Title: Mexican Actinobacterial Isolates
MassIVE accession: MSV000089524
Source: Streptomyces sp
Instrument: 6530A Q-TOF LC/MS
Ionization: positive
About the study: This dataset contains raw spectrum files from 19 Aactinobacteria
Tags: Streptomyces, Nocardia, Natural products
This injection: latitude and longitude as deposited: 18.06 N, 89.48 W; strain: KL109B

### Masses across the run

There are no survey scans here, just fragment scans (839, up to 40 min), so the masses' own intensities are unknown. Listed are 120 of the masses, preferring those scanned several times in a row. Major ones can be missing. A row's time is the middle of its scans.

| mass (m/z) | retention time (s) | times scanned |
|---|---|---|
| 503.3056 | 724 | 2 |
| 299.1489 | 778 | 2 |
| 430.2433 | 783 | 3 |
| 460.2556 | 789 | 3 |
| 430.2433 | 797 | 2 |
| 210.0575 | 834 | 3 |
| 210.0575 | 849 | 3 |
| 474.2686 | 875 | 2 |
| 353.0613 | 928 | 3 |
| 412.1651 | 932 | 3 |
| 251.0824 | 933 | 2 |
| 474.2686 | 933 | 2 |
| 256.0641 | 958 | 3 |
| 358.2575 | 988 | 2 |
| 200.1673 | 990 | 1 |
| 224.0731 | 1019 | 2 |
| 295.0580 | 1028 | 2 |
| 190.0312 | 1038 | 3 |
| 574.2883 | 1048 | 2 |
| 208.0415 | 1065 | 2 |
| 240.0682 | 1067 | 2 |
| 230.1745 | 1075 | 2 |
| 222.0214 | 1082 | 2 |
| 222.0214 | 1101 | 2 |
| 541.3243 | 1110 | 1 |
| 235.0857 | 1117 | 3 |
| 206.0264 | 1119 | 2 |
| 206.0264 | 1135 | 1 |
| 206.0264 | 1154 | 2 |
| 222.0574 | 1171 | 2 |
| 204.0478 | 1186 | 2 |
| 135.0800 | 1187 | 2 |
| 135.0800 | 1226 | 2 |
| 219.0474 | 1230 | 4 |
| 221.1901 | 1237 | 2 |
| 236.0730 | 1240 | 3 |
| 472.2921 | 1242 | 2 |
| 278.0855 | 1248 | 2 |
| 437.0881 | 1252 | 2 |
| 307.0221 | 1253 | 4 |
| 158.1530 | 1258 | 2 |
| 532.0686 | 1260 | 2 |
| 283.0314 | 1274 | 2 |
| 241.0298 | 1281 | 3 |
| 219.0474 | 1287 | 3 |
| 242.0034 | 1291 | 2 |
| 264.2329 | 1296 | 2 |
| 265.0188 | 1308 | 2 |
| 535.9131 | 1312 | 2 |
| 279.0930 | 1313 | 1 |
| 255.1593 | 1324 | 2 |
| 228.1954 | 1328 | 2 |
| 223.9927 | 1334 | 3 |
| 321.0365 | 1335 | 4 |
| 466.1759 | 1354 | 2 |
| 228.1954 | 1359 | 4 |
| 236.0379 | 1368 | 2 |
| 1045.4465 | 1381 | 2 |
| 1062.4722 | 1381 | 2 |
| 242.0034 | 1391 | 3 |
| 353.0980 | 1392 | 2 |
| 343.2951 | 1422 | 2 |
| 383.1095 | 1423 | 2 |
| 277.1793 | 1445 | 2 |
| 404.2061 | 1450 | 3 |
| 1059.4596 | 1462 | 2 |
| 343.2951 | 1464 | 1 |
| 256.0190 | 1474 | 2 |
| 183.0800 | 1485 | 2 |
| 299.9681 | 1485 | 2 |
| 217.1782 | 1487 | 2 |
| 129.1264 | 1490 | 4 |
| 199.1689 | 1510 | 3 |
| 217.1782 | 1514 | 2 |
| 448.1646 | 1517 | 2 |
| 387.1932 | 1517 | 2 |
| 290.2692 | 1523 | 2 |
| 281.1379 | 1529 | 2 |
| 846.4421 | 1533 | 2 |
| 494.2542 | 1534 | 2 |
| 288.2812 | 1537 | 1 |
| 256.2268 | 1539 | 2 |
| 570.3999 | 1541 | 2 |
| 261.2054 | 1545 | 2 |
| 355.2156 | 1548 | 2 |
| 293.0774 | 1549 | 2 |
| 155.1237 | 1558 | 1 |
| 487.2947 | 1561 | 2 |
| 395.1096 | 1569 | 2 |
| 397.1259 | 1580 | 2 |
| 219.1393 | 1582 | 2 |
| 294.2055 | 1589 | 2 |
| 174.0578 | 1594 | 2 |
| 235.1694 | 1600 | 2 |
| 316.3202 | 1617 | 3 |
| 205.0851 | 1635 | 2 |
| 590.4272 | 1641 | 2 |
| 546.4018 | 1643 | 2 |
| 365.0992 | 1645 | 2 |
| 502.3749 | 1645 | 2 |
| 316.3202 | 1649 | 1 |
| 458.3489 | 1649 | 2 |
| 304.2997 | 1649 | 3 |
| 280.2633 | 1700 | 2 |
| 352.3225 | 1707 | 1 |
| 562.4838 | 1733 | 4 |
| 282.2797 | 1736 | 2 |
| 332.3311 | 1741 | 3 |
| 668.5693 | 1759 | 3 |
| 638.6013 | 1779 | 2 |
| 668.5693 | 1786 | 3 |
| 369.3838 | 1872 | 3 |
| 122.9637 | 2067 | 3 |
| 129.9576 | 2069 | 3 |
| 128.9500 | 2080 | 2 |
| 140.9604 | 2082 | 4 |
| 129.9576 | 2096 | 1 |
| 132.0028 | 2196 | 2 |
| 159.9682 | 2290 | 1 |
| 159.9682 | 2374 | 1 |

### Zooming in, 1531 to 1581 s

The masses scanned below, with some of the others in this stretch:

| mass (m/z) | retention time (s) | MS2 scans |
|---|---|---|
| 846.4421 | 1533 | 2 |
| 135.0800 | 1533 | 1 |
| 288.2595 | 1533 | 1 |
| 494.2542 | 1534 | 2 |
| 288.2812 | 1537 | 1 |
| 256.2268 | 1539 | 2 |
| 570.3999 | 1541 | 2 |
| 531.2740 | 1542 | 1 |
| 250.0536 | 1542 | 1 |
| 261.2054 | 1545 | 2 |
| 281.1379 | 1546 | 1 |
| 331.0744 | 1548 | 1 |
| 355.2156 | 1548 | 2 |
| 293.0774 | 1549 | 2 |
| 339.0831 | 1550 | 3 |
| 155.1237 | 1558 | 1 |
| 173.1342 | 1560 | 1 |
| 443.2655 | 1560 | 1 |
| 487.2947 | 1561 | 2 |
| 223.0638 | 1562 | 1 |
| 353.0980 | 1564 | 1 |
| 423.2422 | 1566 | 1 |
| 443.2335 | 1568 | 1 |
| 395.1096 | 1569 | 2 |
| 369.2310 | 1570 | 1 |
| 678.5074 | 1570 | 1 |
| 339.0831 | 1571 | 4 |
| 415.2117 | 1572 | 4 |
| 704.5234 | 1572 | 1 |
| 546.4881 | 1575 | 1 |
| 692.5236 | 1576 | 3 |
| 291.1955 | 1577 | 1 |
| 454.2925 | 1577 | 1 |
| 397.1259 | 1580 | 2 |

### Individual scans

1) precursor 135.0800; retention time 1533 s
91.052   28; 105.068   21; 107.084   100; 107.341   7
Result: Likely formula C9H10O ([M+H]+, ion C9H11O+). Confidence 0.87. Likely class: Benzene and substituted derivatives.
Peak formulas, by exact mass:
- 107.084 C8H11+ loss of CO
- 91.052 C7H7+ loss of C2H4O
Ranked candidates for C9H10O [M+H]+:
- 3,4-Dimethylbenzaldehyde, Cc1ccc(C=O)cc1C: 0.15
- 2,4-Dimethylbenzaldehyde, Cc1ccc(C=O)c(C)c1: 0.07
- 3,5-Dimethylbenzaldehyde, Cc1cc(C)cc(C=O)c1: 0.04
- none of these: 0.74

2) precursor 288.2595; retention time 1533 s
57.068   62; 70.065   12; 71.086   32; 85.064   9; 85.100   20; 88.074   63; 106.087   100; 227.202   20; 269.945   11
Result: Low-mass fragments fit 88.074 C4H10NO+, 85.100 C6H13+, 71.086 C5H11+, 70.065 C4H8N+, 57.068 C4H9+.

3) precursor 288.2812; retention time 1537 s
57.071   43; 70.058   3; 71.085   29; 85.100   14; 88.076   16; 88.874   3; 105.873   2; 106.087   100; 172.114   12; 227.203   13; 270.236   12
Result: Low-mass fragments fit 88.076 C4H10NO+, 85.100 C6H13+, 71.085 C5H11+, 57.071 C4H9+.

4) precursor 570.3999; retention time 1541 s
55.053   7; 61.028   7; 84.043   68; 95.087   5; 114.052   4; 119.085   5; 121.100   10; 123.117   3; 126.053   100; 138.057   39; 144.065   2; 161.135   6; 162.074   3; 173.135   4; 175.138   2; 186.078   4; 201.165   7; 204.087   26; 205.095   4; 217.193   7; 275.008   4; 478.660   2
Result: Low-mass fragments fit 61.028 C2H5O2+, 55.053 C4H7+.

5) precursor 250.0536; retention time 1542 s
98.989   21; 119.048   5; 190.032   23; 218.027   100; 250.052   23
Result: Likely formula C12H11NO3S ([M+H]+, ion C12H12NO3S+). Confidence 0.85.
Peak formulas, by exact mass:
- 250.052 C12H12NO3S+ (precursor)
- 218.027 C11H8NO2S+ loss of CH4O
- 190.032 C10H8NOS+ loss of C2H4O2
- 119.048 C8H7O+
- 98.989 C4H3OS+

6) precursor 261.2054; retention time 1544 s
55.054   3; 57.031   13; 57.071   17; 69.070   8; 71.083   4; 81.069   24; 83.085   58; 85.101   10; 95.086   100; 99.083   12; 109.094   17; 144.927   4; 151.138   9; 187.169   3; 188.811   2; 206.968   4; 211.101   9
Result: Tentatively the lipid MG 11:0 (C14H28O4, [M+H]+). Confidence 0.61.
Peak formulas, by exact mass:
- 95.086 C7H11+
- 85.101 C6H13+
- 83.085 C6H11+
- 81.069 C6H9+
- 69.070 C5H9+
- 57.071 C4H9+

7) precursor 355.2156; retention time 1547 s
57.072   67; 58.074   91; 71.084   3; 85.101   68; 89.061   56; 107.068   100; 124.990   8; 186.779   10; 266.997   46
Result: Low-mass fragments fit 89.061 C4H9O2+, 85.101 C6H13+, 57.072 C4H9+. Possible markers: 89.061 (polyethylene glycol unit).

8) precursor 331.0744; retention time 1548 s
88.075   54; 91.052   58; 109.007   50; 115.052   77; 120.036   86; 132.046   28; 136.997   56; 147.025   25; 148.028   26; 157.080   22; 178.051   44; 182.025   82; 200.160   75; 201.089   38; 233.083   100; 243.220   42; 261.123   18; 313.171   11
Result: Low-mass fragments fit 88.075 C4H10NO+. Formula candidates: C16H15N2O4S+ 0.40.

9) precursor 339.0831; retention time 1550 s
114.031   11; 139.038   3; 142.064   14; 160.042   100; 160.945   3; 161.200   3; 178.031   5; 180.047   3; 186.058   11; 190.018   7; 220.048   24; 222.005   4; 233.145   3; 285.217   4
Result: Likely formula C15H18N2O3S2 ([M+H]+, ion C15H19N2O3S2+). Confidence 0.85. Likely class: Carboxylic acids and derivatives. This scan alone may not settle the call.
Peak formulas, by exact mass:
- 222.005 C10H8NOS2+
- 220.048 C8H14NO2S2+
- 186.058 C8H12NO2S+
- 178.031 C9H8NOS+
- 160.042 C6H10NO2S+
- 142.064 C10H8N+

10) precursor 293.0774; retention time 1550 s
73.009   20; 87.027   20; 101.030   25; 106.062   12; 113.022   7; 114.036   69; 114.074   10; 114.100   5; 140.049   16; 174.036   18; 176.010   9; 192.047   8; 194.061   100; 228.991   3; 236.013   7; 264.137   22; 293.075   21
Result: Tentative composition C14H17N2OS2+. Confidence 0.50.
Peak formulas, by exact mass:
- 293.075 C14H17N2OS2+ (precursor)
- 194.061 C10H12NOS+ loss of C4H5NS
- 192.047 C10H10NOS+
- 174.036 C10H8NS+
- 140.049 C10H6N+
- 114.036 C5H8NS+
- 87.027 C4H7S+
- 73.009 C3H5S+
Ranked candidates for C14H16N2OS2 [M+H]+:
- C=CCn1c(=S)[nH]c2sc3c(c2c1=O)CCC(C)C3: 0.46
- none of these: 0.54

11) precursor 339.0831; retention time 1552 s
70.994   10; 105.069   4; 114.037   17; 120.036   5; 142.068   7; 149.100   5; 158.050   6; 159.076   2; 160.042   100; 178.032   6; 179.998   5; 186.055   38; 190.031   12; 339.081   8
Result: Likely formula C15H18N2O3S2 ([M+H]+, ion C15H19N2O3S2+). Confidence 0.82. Likely class: Carboxylic acids and derivatives. This scan alone may not settle the call.
Peak formulas, by exact mass:
- 339.081 C15H19N2O3S2+ (precursor)
- 190.031 C10H8NOS+
- 186.055 C11H8NO2+
- 178.032 C9H8NOS+
- 160.042 C6H10NO2S+
- 142.068 C7H12NS+
- 114.037 C5H8NS+
- 70.994 C3H3S+

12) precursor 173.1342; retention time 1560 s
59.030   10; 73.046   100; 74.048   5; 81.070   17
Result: Reads as siloxane background ion. This scan alone may not settle the call. Confidence 0.93.

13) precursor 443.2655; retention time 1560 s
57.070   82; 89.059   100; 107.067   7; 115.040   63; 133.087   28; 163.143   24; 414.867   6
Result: Low-mass fragments fit 89.059 C4H9O2+, 57.070 C4H9+. Possible markers: 89.059 (polyethylene glycol unit).

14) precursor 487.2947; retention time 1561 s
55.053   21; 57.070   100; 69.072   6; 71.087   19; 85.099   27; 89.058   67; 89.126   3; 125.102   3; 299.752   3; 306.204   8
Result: Tentatively C12-alkyl-5-ethoxy-sulfate, CCCCCCCCCCCCOCCOCCOCCOCCOCCOS(=O)(=O)O or a related isomer (C22H46O9S, [M+H]+). Confidence 0.63. Likely class: Organic sulfuric acids and derivatives. This scan alone may not settle the call.
Peak formulas, by exact mass:
- 89.058 C4H9O2+
- 71.087 C5H11+
- 57.070 C4H9+
- 55.053 C4H7+

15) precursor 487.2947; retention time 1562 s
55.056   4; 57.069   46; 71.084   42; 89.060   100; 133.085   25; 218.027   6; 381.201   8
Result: Tentatively C12-alkyl-5-ethoxy-sulfate, CCCCCCCCCCCCOCCOCCOCCOCCOCCOS(=O)(=O)O or a related isomer (C22H46O9S, [M+H]+). Confidence 0.65. Likely class: Organic sulfuric acids and derivatives.
Peak formulas, by exact mass:
- 133.085 C6H13O3+
- 89.060 C4H9O2+
- 71.084 C5H11+
- 57.069 C4H9+

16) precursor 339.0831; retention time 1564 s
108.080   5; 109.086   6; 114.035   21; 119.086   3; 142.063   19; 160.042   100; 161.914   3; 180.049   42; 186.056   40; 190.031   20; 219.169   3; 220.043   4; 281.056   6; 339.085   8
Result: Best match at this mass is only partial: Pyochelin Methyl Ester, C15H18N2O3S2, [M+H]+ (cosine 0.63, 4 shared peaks).

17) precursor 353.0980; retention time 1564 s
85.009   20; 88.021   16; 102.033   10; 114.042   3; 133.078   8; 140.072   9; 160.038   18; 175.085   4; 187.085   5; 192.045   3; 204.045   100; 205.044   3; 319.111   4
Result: Likely formula C16H20N2O3S2 ([M+H]+, ion C16H21N2O3S2+). This scan alone may not settle the call. Confidence 0.75.
Peak formulas, by exact mass:
- 204.045 C11H10NOS+
- 187.085 C11H11N2O+
- 160.038 C9H6NO2+
- 140.072 C7H10NO2+
- 102.033 C7H4N+
- 88.021 C3H6NS+
- 85.009 C4H5S+
Ranked candidates for C16H20N2O3S2 [M+H]+:
- COC(=O)C1CSC(C2CSC(c3ccc(C)cc3O)=N2)N1C: 0.33
- Watasemycin B, CC1SC(c2ccccc2O)=NC1C1SCC(C)(C(=O)O)N1C: 0.03
- none of these: 0.64

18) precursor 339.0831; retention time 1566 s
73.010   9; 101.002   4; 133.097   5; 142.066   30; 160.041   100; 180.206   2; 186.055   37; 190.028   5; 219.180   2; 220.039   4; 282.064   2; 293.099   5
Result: [M+H]+ of C15H18N2O3S2; probably Pyochelin Methyl Ester, COC(=O)C1CSC(C2CSC(c3ccccc3O)=N2)N1C or a near isomer. This scan alone may not settle the call. Confidence 0.74.
Peak formulas, by exact mass:
- 186.055 C11H8NO2+
- 160.041 C6H10NO2S+
- 142.066 C10H8N+
- 133.097 C5H13N2O2+
- 73.010 C3H5S+
Ranked candidates for C15H18N2O3S2 [M+H]+:
- Pyochelin Methyl Ester, COC(=O)C1CSC(C2CSC(c3ccccc3O)=N2)N1C: 0.24
- Thiazostatin B, CN1C(C2CSC(c3ccccc3O)=N2)SCC1(C)C(=O)O: 0.16
- none of these: 0.60

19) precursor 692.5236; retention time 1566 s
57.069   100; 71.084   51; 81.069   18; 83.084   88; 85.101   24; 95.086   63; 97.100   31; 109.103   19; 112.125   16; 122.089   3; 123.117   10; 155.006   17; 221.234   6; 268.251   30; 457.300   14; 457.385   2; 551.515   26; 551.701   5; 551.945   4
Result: Tentatively the lipid PE 32:0 (C37H74NO8P, [M+H]+). This scan alone may not settle the call. Confidence 0.68.
Peak formulas, by exact mass:
- 123.117 C9H15+
- 97.100 C7H13+
- 95.086 C7H11+
- 85.101 C6H13+
- 83.084 C6H11+
- 81.069 C6H9+
- 71.084 C5H11+
- 57.069 C4H9+

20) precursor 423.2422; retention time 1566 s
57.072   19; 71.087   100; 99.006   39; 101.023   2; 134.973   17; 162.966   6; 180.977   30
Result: Tentatively Docusate, CCCCC(CC)COC(=O)CC(C(=O)OCC(CC)CCCC)S(=O)(=O)O (C20H38O7S, [M+H]+). Confidence 0.55. Likely class: Fatty Acyls.
Peak formulas, by exact mass:
- 134.973 C3H3O4S+
- 99.006 C4H3O3+
- 71.087 C5H11+
Ranked candidates for C20H38O7S [M+H]+:
- Docusate, CCCCC(CC)COC(=O)CC(C(=O)OCC(CC)CCCC)S(=O)(=O)O: 0.55
- 1,4-dioctoxy-1,4-dioxobutane-2-sulfonic acid, CCCCCCCCOC(=O)CC(C(=O)OCCCCCCCC)S(=O)(=O)O: 0.06
- 1,4-bis(2,2-dimethylhexoxy)-1,4-dioxobutane-2-sulfonic acid, CCCCC(C)(C)COC(=O)CC(C(=O)OCC(C)(C)CCCC)S(=O)(=O)O: 0.04
- 1,4-di(octan-2-yloxy)-1,4-dioxobutane-2-sulfonic acid, CCCCCCC(C)OC(=O)CC(C(=O)OC(C)CCCCCC)S(=O)(=O)O: 0.04
- CC(COC(=O)CC(C(=O)OCC(C)CC(C)(C)C)S(=O)(=O)O)CC(C)(C)C: 0.04
- none of these: 0.27

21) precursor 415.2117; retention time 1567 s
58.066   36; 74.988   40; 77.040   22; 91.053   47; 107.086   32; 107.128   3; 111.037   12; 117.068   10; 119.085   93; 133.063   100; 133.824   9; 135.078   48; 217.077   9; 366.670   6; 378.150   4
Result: Tentative composition C24H31O6+. Confidence 0.89.
Peak formulas, by exact mass:
- 133.063 C9H9O+
- 119.085 C9H11+
- 117.068 C9H9+
- 107.086 C8H11+
- 91.053 C7H7+
- 77.040 C6H5+
Ranked candidates:
- COCC(Cc1ccc(OC)c(OC)c1)C(COC)Cc1cc(OC)c2c(c1)OCO2 as [M+H-H2O]+: 0.17
- Dimethyldibenzylidene sorbitol, Cc1ccc(C2OC3COC(c4ccc(C)c(C)c4)OC3C(C(O)CO)O2)cc1C as [M+H]+: 0.04
- CCc1ccc(C2OC3COC(c4ccc(CC)cc4)OC3C(C(O)CO)O2)cc1 as [M+H]+: 0.03
- none of these: 0.76

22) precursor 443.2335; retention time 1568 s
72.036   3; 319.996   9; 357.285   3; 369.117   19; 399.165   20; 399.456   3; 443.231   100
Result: The ion is C28H31N2O3+.

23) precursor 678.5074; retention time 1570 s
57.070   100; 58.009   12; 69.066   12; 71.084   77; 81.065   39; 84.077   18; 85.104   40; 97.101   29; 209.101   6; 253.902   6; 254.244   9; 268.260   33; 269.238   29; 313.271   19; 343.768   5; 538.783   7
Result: Likely formula C36H72NO8P ([M+H]+, ion C36H73NO8P+). Confidence 0.85. Likely class: Glycerophospholipids. This scan alone may not settle the call.
Peak formulas, by exact mass:
- 313.271 C19H37O3+
- 268.260 C17H34NO+
- 97.101 C7H13+
- 71.084 C5H11+
- 57.070 C4H9+

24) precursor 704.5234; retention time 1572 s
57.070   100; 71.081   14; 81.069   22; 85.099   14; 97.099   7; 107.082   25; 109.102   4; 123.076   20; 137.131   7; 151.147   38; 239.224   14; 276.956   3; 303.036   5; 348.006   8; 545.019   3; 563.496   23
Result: Likely the lipid PE 33:1 (C38H74NO8P, [M+H]+). Confidence 0.74.
Peak formulas, by exact mass:
- 151.147 C11H19+
- 137.131 C10H17+
- 81.069 C6H9+
- 57.070 C4H9+

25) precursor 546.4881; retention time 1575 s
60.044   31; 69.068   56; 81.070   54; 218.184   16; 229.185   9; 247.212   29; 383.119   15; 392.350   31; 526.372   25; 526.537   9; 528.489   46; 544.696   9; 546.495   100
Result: Low-mass fragments fit 69.068 C5H9+, 60.044 C2H6NO+.

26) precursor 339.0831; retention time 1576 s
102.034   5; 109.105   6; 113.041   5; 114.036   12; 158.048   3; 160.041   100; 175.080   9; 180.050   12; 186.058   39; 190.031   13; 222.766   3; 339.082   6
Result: [M+H]+ of C15H18N2O3S2; probably Pyochelin Methyl Ester, COC(=O)C1CSC(C2CSC(c3ccccc3O)=N2)N1C or a near isomer. Confidence 0.80.
Peak formulas, by exact mass:
- 339.082 C15H19N2O3S2+ (precursor)
- 190.031 C10H8NOS+
- 186.058 C8H12NO2S+
- 180.050 C6H14NOS2+
- 175.080 C8H15O2S+
- 114.036 C5H8NS+
- 113.041 C6H9S+
- 102.034 C7H4N+
Ranked candidates for C15H18N2O3S2 [M+H]+:
- Pyochelin Methyl Ester, COC(=O)C1CSC(C2CSC(c3ccccc3O)=N2)N1C: 0.15
- Thiazostatin B, CN1C(C2CSC(c3ccccc3O)=N2)SCC1(C)C(=O)O: 0.15
- none of these: 0.70

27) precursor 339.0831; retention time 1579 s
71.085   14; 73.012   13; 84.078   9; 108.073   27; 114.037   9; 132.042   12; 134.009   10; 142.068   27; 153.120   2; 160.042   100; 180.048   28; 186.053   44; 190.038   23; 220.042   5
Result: [M+H]+ of C15H18N2O3S2; probably Pyochelin Methyl Ester, COC(=O)C1CSC(C2CSC(c3ccccc3O)=N2)N1C or a near isomer. This scan alone may not settle the call. Confidence 0.77.
Peak formulas, by exact mass:
- 220.042 C11H10NO2S+
- 180.048 C9H10NOS+
- 160.042 C6H10NO2S+
- 142.068 C7H12NS+
- 134.009 C4H8NS2+
- 114.037 C5H8NS+
- 73.012 C3H5S+
- 71.085 C5H11+
Ranked candidates for C15H18N2O3S2 [M+H]+:
- Pyochelin Methyl Ester, COC(=O)C1CSC(C2CSC(c3ccccc3O)=N2)N1C: 0.27
- Thiazostatin B, CN1C(C2CSC(c3ccccc3O)=N2)SCC1(C)C(=O)O: 0.17
- none of these: 0.56

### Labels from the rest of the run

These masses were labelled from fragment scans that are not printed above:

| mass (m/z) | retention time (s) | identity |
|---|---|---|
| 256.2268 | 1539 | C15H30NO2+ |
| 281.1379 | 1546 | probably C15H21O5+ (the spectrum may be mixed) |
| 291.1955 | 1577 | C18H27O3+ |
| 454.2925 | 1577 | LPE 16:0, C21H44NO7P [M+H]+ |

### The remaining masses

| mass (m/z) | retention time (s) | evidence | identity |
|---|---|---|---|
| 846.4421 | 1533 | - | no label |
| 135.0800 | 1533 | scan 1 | probably C9H10O [M+H]+ |
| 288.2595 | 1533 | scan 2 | no label |
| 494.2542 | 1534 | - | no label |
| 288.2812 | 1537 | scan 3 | no label |
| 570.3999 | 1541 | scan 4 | no label |
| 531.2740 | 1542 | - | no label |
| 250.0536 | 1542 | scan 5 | probably C12H11NO3S [M+H]+ |
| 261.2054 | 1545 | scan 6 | tentatively MG 11:0, C14H28O4 [M+H]+ |
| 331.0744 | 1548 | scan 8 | no label |
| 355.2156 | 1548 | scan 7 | no label |
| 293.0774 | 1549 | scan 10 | tentatively C14H17N2OS2+ |
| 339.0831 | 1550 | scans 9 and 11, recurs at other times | probably C15H18N2O3S2 [M+H]+ (perhaps background, or a peak's tail) |
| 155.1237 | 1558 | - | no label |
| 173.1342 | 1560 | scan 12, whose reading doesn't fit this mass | no label |
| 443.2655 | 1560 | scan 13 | no label |
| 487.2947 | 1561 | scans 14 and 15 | tentatively C12-alkyl-5-ethoxy-sulfate or an isomer, C22H46O9S [M+H]+, usually a lab contaminant |
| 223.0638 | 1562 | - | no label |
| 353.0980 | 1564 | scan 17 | probably C16H20N2O3S2 [M+H]+ |
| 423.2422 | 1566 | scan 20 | tentatively Docusate, C20H38O7S [M+H]+, usually a lab contaminant |
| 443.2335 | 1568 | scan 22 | probably C28H31N2O3+ |
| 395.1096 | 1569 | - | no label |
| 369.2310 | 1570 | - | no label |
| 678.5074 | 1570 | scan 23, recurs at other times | probably C36H72NO8P [M+H]+ (perhaps background, or a peak's tail) |
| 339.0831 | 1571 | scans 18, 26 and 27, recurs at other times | likely Pyochelin Methyl Ester or an isomer, C15H18N2O3S2 [M+H]+ (perhaps background, or a peak's tail) |
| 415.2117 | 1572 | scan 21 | tentatively C24H31O6+ |
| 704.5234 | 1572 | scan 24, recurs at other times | likely PE 33:1, C38H74NO8P [M+H]+ (perhaps background, or a peak's tail) |
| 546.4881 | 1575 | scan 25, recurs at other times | no label (perhaps background, or a peak's tail) |
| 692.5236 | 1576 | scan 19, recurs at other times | tentatively PE 32:0, C37H74NO8P [M+H]+ (perhaps background, or a peak's tail) |
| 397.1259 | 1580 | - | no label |